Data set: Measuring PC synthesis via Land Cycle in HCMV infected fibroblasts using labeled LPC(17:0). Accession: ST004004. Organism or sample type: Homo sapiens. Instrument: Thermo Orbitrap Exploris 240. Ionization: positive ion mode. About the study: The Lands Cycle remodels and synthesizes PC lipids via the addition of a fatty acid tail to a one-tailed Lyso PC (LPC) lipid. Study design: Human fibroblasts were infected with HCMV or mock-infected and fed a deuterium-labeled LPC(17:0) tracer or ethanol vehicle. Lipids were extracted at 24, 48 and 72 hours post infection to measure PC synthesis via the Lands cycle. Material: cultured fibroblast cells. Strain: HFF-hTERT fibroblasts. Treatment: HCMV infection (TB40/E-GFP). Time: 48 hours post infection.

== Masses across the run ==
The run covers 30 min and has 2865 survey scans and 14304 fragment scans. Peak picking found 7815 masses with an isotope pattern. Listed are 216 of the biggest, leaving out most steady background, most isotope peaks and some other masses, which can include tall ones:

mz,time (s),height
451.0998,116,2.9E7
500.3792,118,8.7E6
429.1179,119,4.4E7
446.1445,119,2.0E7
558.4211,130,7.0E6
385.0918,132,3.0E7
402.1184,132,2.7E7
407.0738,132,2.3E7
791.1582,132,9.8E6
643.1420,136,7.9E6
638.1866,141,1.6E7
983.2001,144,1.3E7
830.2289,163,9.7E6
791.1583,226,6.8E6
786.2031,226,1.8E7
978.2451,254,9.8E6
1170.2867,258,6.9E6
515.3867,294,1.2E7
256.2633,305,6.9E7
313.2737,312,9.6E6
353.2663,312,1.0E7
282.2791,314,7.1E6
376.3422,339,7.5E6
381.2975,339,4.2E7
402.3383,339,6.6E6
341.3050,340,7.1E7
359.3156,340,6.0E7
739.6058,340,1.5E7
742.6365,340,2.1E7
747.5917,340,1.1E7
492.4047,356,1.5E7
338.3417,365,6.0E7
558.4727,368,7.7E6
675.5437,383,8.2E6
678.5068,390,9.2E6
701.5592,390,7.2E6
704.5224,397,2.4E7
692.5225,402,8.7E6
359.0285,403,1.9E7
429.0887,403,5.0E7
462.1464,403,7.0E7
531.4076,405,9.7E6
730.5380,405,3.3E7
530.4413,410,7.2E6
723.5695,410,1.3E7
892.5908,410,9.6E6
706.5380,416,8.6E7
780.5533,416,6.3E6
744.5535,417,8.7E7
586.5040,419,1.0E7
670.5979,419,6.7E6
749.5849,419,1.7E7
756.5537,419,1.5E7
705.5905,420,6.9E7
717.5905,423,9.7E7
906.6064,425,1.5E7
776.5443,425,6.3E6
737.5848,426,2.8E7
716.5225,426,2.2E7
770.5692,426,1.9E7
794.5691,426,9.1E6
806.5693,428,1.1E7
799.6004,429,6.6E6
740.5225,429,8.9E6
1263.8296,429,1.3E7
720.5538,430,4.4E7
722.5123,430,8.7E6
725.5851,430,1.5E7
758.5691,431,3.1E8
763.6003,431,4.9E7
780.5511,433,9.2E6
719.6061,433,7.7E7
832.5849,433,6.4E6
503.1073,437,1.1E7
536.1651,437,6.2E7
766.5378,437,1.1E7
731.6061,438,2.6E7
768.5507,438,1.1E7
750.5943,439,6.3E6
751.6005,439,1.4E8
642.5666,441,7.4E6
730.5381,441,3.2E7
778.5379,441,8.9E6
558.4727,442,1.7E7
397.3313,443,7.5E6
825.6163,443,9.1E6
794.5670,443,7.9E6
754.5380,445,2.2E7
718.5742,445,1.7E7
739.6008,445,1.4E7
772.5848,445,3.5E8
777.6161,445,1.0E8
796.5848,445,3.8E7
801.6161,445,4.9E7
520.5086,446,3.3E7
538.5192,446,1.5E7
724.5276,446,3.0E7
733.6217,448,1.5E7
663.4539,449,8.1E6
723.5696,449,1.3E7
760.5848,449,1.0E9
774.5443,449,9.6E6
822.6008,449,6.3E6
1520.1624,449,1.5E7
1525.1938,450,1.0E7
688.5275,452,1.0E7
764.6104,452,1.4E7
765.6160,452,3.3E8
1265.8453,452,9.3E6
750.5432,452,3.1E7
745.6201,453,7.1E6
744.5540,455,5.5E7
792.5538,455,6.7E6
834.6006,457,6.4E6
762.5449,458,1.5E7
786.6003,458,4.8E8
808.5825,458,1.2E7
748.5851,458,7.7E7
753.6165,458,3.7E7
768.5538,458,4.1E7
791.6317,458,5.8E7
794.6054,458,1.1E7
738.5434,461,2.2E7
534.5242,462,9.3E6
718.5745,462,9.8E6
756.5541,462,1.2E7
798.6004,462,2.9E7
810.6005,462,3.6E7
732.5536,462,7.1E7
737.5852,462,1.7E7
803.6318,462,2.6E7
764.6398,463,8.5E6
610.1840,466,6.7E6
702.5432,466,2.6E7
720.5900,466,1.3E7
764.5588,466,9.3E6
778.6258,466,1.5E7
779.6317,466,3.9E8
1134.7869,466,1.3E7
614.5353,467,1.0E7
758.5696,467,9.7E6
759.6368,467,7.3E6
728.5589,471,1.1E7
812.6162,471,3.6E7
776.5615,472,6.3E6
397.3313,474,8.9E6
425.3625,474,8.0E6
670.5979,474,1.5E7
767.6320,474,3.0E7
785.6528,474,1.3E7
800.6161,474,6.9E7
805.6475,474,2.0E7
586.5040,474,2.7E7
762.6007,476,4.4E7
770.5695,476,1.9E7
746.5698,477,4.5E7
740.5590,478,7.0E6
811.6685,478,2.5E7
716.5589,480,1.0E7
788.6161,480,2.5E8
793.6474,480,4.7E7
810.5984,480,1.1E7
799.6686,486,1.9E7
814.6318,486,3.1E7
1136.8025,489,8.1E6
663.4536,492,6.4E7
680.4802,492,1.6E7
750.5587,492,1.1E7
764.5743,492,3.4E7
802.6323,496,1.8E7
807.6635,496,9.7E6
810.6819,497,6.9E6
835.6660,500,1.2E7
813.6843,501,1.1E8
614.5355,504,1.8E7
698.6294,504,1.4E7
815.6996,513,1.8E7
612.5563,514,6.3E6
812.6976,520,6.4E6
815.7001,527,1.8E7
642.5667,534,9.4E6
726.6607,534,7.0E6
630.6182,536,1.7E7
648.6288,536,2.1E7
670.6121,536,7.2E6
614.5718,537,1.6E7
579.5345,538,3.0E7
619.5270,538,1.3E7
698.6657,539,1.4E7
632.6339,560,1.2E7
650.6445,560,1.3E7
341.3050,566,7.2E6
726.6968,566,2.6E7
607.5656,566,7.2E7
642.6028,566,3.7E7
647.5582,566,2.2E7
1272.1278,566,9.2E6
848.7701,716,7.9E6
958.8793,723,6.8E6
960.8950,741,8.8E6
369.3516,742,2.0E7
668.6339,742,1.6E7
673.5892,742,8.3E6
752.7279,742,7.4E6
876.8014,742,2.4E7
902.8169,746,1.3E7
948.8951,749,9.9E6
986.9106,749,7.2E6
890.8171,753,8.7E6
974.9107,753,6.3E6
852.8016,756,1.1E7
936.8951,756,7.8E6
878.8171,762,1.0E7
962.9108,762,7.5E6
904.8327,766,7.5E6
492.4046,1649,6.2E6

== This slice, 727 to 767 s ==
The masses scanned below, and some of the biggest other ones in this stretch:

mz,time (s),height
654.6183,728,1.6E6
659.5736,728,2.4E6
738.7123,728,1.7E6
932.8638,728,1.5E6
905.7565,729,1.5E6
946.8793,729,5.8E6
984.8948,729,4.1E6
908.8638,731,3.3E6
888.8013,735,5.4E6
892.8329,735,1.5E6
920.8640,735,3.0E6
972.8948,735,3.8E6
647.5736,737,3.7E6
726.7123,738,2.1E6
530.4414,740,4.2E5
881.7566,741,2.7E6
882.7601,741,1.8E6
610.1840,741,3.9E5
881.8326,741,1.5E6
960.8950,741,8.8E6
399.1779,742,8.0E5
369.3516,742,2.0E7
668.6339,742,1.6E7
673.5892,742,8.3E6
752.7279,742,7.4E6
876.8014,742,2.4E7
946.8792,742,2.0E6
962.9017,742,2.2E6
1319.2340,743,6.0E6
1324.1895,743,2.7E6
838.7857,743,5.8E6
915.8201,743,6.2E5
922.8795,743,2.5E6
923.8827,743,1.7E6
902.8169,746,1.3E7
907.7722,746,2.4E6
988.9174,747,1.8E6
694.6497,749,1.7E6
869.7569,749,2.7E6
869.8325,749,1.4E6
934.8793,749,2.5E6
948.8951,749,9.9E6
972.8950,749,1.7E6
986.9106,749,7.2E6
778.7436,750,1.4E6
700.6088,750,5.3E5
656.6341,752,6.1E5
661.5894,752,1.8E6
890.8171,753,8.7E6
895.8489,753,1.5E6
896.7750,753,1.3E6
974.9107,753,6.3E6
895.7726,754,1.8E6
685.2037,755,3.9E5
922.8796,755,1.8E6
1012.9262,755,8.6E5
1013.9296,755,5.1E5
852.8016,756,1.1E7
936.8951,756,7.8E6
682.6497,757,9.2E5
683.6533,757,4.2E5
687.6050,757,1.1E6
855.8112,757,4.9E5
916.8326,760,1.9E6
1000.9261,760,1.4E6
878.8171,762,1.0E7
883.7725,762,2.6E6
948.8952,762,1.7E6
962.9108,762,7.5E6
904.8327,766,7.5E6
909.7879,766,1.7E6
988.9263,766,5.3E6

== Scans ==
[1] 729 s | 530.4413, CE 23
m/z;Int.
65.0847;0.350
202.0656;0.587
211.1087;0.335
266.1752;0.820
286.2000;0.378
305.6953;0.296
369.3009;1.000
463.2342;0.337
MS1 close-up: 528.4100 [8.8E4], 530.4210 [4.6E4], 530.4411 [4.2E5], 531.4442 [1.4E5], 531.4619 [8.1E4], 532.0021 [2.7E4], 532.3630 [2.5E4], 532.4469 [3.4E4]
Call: Ion formula probably C30H60NO6+.

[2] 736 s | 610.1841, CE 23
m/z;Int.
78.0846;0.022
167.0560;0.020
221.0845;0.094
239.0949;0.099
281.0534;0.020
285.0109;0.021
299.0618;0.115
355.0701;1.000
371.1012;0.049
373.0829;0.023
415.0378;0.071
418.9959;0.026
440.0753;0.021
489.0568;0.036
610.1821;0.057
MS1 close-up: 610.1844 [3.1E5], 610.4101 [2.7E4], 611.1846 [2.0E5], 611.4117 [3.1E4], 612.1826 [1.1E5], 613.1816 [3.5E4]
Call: Reads as siloxane background ion. Estimated probability 0.95.

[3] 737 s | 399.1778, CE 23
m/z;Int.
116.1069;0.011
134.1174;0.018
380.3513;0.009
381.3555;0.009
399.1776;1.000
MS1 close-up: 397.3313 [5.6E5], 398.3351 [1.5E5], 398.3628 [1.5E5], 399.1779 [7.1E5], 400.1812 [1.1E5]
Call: Ion formula probably C21H28NaO6+. This ion alone may not settle the call.

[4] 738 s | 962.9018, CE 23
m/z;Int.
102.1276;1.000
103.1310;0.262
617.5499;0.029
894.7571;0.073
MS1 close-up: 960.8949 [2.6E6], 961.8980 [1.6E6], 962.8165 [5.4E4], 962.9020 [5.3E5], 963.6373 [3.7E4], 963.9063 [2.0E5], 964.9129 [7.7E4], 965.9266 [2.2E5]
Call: Ion formula probably C61H118NO6+. The selected precursor is its M+2 isotope peak. Estimated probability 0.76.

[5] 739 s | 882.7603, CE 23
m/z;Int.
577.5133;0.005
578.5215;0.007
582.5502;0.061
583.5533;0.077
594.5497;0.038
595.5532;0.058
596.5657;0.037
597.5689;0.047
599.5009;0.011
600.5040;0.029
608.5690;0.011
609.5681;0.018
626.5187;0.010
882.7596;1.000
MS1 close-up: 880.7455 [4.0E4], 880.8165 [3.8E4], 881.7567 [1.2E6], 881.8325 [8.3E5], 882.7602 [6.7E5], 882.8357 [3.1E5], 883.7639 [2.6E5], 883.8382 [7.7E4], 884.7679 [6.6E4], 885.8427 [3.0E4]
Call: Composition C55H102NaO6+; not identified further. The selected precursor is its M+1 isotope peak.

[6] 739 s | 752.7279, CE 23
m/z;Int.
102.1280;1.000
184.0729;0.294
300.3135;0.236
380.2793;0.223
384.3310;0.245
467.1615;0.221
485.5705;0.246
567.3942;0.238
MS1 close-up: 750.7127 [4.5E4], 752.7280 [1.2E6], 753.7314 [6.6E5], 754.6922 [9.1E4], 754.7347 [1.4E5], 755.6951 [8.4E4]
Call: Ion formula probably C51H94NO2+. A better scan would help confirm this. Some main peaks are unassigned, so the spectrum may be mixed.

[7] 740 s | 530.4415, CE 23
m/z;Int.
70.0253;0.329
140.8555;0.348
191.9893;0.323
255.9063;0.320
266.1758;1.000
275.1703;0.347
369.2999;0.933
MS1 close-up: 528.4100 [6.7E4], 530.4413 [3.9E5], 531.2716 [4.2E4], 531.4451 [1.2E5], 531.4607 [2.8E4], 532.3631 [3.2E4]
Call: Ion formula probably C30H60NO6+. Estimated probability 0.52.

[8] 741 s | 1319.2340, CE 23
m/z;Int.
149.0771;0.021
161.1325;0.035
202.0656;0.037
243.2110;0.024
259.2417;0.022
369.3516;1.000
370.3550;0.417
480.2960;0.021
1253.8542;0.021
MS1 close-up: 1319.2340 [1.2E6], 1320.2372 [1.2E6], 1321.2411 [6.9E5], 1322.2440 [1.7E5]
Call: Lipid CE 18:1 (C45H78O2, [2M+NH4]+); chains and positions are not fixed. This ion alone may not settle the call. Estimated probability 0.93.

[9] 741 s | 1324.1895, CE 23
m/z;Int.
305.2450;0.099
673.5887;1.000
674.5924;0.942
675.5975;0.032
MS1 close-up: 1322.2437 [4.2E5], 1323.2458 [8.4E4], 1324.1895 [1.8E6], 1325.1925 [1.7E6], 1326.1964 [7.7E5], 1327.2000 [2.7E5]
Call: Elutes with scan 8, and the two masses fit one molecule, C45H78O2, as [2M+NH4]+ there and [2M+Na]+ here. That would make the ion C90H156NaO4+.

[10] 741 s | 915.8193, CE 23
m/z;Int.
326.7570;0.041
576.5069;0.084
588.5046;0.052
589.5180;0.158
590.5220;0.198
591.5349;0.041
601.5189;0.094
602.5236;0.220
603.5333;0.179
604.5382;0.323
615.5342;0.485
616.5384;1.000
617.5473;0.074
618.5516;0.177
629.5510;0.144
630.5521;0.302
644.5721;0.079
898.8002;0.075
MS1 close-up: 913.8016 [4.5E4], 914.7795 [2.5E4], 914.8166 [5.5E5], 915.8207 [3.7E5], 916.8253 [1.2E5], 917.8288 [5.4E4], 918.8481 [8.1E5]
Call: Composition C58H108NO6+; not identified further. The selected precursor is its M+1 isotope peak.

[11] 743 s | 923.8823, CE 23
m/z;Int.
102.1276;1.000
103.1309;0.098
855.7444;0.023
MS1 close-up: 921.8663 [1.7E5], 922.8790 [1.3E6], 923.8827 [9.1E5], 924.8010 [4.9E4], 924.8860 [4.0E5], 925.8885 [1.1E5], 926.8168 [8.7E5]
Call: Ion formula probably C58H116NO6+. The selected precursor is its M+1 isotope peak. Estimated probability 0.78.

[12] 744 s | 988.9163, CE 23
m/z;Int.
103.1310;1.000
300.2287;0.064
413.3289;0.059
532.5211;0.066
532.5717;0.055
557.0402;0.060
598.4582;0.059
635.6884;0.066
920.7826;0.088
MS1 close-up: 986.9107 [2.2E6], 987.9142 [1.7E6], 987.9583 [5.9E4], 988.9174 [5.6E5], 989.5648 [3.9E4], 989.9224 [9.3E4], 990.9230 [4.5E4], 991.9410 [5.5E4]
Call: Ion formula probably C63H120NO6+. The selected precursor is its M+2 isotope peak.

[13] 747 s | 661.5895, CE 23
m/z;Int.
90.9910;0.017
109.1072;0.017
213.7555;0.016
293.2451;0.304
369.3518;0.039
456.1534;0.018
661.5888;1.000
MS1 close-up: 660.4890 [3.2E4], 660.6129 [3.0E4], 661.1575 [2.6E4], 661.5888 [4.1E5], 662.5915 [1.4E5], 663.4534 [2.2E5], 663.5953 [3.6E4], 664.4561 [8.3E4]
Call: Likely CCCCCCCCCCCCCCCCC(=O)OC1CCC2(C)C(=CCC3C2CCC2(C)C(C(C)CCCC(C)C)CCC32)C1 or a close isomer (C44H78O2, [M+Na]+). A better scan would help confirm this. Estimated probability 0.78.
Chance of each structure for C44H78O2 [M+Na]+: CCCCCCCCCCCCCCCCC(=O)OC1CCC2(C)C(=CCC3C2CCC2(C)C(C(C)CCCC(C)C)CCC32)C1 19%; CCCCCCCCCCCCCCC(C=O)COC1CCC2(C)C(=CCC3C2CCC2(C)C(C(C)CCCC(C)C)CCC32)C1 3%; something else 78%

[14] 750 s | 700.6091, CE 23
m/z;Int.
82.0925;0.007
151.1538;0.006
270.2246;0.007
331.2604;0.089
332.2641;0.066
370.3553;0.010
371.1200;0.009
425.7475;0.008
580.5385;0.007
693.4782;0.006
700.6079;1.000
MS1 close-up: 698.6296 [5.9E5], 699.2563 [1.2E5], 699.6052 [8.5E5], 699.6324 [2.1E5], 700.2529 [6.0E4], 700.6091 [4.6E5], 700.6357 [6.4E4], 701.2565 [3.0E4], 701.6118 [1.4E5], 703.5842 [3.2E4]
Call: Probably CE 20:2, C47H80O2, as [M+Na]+. The selected precursor is its M+1 isotope peak. Estimated probability 0.84.

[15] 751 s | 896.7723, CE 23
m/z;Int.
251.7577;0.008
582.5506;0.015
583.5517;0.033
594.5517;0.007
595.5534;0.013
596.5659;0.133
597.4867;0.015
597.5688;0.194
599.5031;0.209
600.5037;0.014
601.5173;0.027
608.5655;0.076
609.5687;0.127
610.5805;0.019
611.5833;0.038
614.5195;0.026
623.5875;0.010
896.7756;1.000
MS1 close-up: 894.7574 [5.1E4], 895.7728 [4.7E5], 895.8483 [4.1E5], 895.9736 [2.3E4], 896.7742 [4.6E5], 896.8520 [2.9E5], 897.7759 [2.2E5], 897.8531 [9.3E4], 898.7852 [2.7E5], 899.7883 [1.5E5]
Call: The ion is best explained as C57H102NO6+.

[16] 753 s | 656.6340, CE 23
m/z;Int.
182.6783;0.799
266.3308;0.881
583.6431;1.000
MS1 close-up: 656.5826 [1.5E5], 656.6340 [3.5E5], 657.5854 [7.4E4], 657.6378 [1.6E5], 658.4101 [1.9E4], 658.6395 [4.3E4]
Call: Appears at about the same time as scan 13, and together they fit one molecule, C44H78O2, as [M+Na]+ there and [M+NH4]+ here. So this ion is probably C44H82NO2+.

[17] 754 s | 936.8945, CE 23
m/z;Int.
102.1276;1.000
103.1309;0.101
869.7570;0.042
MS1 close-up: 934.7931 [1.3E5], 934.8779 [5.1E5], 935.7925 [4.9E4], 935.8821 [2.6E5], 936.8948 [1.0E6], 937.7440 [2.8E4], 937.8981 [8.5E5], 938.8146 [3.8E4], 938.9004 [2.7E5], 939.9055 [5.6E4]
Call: Composition C59H118NO6+; not identified further. Estimated probability 0.93. Likely class: Glycerolipids. A better scan would help confirm this.

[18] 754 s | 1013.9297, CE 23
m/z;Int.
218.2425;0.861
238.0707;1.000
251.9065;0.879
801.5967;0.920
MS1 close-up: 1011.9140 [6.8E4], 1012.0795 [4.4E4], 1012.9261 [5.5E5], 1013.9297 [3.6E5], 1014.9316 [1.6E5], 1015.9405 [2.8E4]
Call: Ion formula probably C65H122NO6+. The selected precursor is its M+1 isotope peak.

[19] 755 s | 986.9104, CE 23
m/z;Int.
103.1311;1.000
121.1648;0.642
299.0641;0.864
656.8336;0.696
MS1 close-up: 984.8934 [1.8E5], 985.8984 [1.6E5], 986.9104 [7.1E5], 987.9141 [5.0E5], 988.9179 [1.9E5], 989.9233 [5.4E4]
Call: Ion formula probably C63H120NO6+. Some main peaks are unassigned, so the spectrum may be mixed.

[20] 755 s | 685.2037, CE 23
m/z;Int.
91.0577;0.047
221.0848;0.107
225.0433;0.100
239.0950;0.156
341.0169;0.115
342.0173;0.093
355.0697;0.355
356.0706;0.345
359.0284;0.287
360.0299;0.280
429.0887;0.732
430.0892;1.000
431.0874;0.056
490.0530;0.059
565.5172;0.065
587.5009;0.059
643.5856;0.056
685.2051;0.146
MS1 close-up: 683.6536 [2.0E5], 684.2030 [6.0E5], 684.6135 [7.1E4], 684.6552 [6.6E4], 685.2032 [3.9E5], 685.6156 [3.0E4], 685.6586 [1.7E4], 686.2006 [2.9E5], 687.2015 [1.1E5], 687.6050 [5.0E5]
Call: Reads as siloxane background ion. Estimated probability 0.95.

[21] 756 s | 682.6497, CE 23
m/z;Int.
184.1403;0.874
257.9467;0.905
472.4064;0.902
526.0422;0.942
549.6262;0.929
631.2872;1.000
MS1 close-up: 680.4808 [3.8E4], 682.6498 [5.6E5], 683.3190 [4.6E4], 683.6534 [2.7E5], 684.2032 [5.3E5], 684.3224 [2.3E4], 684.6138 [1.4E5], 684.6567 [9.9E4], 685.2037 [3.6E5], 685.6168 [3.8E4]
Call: Ion formula probably C46H84NO2+. A better scan would help confirm this. Some main peaks are unassigned, so the spectrum may be mixed.

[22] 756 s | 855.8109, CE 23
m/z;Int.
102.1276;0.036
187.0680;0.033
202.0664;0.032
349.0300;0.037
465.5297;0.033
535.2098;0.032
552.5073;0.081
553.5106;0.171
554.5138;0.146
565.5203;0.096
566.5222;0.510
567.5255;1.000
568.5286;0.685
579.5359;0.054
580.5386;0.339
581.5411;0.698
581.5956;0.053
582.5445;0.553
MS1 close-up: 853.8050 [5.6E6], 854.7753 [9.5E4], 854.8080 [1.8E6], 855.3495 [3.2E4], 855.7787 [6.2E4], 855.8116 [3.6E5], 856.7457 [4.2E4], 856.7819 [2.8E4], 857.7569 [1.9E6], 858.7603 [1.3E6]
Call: Ion formula probably C52H107N2O6+. This ion alone may not settle the call.

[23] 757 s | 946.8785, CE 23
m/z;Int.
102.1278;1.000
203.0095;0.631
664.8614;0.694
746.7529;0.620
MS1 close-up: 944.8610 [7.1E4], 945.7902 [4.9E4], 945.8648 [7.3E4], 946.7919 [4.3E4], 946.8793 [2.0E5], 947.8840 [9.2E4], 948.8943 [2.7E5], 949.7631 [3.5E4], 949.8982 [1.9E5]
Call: Ion formula probably C60H116NO6+. Estimated probability 0.67.

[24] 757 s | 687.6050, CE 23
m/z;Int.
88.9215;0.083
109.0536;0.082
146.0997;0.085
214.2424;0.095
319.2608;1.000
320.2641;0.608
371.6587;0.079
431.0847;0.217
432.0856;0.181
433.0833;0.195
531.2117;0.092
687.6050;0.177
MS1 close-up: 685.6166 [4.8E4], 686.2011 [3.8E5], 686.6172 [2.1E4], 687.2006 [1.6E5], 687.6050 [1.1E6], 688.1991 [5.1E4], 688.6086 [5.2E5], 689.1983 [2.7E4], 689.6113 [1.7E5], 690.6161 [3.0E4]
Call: Ion formula probably C46H80NaO2+. A better scan would help confirm this. Some main peaks are unassigned, so the spectrum may be mixed.

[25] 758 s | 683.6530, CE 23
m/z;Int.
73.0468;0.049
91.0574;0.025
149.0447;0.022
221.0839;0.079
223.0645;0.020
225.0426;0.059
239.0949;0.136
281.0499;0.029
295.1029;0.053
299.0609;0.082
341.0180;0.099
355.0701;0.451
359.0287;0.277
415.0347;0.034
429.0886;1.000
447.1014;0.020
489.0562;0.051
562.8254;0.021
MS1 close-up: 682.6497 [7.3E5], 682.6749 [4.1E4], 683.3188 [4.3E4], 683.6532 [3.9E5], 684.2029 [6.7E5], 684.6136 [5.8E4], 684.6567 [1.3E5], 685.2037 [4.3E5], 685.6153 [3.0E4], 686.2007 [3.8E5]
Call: Reads as siloxane background ion. Estimated probability 0.95. The spectrum may be mixed.

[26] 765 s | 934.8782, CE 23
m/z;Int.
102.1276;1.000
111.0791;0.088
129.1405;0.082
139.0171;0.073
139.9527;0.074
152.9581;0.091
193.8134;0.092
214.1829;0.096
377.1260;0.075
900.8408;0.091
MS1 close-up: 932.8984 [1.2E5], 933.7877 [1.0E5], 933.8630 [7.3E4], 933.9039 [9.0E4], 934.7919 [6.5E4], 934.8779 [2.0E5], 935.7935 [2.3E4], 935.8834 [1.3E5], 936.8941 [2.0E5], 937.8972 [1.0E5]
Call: Ion formula probably C59H116NO6+. Estimated probability 0.63.

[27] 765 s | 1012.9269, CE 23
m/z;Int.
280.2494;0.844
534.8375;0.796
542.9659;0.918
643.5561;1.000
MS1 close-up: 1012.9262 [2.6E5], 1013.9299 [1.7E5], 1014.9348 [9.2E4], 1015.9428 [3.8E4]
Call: Ion formula probably C65H122NO6+. Some main peaks are unassigned, so the spectrum may be mixed.

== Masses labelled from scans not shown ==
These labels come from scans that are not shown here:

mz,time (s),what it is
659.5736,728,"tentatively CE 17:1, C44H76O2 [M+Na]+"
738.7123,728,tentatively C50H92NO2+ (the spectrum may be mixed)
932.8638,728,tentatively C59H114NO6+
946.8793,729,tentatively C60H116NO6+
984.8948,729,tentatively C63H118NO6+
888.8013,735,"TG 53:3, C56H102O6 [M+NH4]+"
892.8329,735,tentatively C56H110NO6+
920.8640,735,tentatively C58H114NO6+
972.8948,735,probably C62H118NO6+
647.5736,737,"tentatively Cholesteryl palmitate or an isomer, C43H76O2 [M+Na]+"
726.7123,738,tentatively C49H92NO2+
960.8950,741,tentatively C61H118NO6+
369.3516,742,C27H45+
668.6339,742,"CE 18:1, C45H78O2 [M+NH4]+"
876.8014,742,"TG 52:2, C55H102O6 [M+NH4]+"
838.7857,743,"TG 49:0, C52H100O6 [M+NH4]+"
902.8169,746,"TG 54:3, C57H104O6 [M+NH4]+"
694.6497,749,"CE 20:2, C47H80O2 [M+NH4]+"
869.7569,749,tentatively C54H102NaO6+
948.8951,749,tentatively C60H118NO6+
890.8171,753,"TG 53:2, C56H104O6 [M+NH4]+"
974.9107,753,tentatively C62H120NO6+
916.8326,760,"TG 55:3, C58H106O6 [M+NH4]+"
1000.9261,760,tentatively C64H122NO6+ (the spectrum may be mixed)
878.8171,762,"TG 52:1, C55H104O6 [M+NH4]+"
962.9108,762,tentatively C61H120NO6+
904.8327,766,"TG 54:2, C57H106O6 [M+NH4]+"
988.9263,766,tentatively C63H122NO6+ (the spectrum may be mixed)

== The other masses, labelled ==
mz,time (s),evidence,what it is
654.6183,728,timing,probably [M+NH4]+ of the molecule that gives 659.5736 (tentatively CE 17:1)
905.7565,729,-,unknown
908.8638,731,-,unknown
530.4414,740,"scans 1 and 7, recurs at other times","tentatively C30H60NO6+ (perhaps background, or a peak's tail)"
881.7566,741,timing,probably [M+Na]+ of the molecule that gives 876.8014 (TG 52:2)
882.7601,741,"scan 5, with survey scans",probably an isotope peak of 881.7566
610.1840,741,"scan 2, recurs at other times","probably a siloxane background ion (perhaps background, or a peak's tail)"
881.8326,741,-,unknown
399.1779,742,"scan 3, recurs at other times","tentatively C21H28NaO6+ (perhaps background, or a peak's tail)"
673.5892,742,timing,probably [M+Na]+ of the molecule that gives 668.6339 (CE 18:1)
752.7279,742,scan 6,tentatively C51H94NO2+ (the spectrum may be mixed)
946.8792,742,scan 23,tentatively C60H116NO6+
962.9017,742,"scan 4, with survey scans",probably an isotope peak of 960.8950
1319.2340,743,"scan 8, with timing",probably [2M+NH4]+ of the molecule that gives 668.6339 (CE 18:1)
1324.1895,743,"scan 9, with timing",probably [2M+Na]+ of the molecule that gives 668.6339 (CE 18:1)
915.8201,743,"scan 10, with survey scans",probably an isotope peak of 914.8167
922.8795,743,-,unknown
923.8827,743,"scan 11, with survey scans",probably an isotope peak of 922.8795
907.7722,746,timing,probably [M+Na]+ of the molecule that gives 902.8169 (TG 54:3)
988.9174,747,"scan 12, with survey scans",probably an isotope peak of 986.9106
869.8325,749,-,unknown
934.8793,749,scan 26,tentatively C59H116NO6+
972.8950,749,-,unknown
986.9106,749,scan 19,tentatively C63H120NO6+ (the spectrum may be mixed)
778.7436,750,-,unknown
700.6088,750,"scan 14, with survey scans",probably an isotope peak of 699.6050
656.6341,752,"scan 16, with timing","probably [M+NH4]+ of the molecule that gives 661.5894 (C44H78O2), often an added standard"
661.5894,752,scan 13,"likely CCCCCCCCCCCCCCCCC(=O)OC1CCC2(C)C(=CCC3C2CCC2(C)C(C(C)CCCC(C)C)CCC32)C1 or an isomer, C44H78O2 [M+Na]+, often an added standard"
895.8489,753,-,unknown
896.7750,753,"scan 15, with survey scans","probably an isotope peak of 895.7726, and not the ion that its scan alone suggests"
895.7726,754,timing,probably [M+Na]+ of the molecule that gives 890.8171 (TG 53:2)
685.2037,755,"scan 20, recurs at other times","probably a siloxane background ion (perhaps background, or a peak's tail)"
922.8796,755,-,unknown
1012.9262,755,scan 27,tentatively C65H122NO6+ (the spectrum may be mixed)
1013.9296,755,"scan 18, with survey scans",probably an isotope peak of 1012.9262
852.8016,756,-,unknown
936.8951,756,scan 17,probably C59H118NO6+
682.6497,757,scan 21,tentatively C46H84NO2+ (the spectrum may be mixed)
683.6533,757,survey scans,probably an isotope peak of 682.6497
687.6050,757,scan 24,tentatively C46H80NaO2+ (the spectrum may be mixed)
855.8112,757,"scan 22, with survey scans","probably an isotope peak of 852.8016, and not the ion that its scan alone suggests"
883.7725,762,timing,probably [M+Na]+ of the molecule that gives 878.8171 (TG 52:1)
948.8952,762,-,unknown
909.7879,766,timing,probably [M+Na]+ of the molecule that gives 904.8327 (TG 54:2)

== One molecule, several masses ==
- At 728 s, 2 masses probably come from one molecule, tentatively CE 17:1 (C44H76O2): 659.5736 [M+Na]+ and 654.6183 [M+NH4]+.
- At 742 s, 2 masses probably come from one molecule, TG 52:2 (C55H102O6): 876.8014 [M+NH4]+ and 881.7566 [M+Na]+.
- At 742 s, 4 masses probably come from one molecule, CE 18:1 (C45H78O2): 668.6339 [M+NH4]+, 673.5892 [M+Na]+, 1324.1895 [2M+Na]+ and 1319.2340 [2M+NH4]+.
- At 746 s, 2 masses probably come from one molecule, TG 54:3 (C57H104O6): 902.8169 [M+NH4]+ and 907.7722 [M+Na]+.
- At 752 s, 2 masses probably come from one molecule, likely CCCCCCCCCCCCCCCCC(=O)OC1CCC2(C)C(=CCC3C2CCC2(C)C(C(C)CCCC(C)C)CCC32)C1 or an isomer (C44H78O2), often an added standard: 661.5894 [M+Na]+ and 656.6341 [M+NH4]+.
- At 753 s, 2 masses probably come from one molecule, TG 53:2 (C56H104O6): 890.8171 [M+NH4]+ and 895.7726 [M+Na]+.
- At 762 s, 2 masses probably come from one molecule, TG 52:1 (C55H104O6): 878.8171 [M+NH4]+ and 883.7725 [M+Na]+.
- At 766 s, 2 masses probably come from one molecule, TG 54:2 (C57H106O6): 904.8327 [M+NH4]+ and 909.7879 [M+Na]+.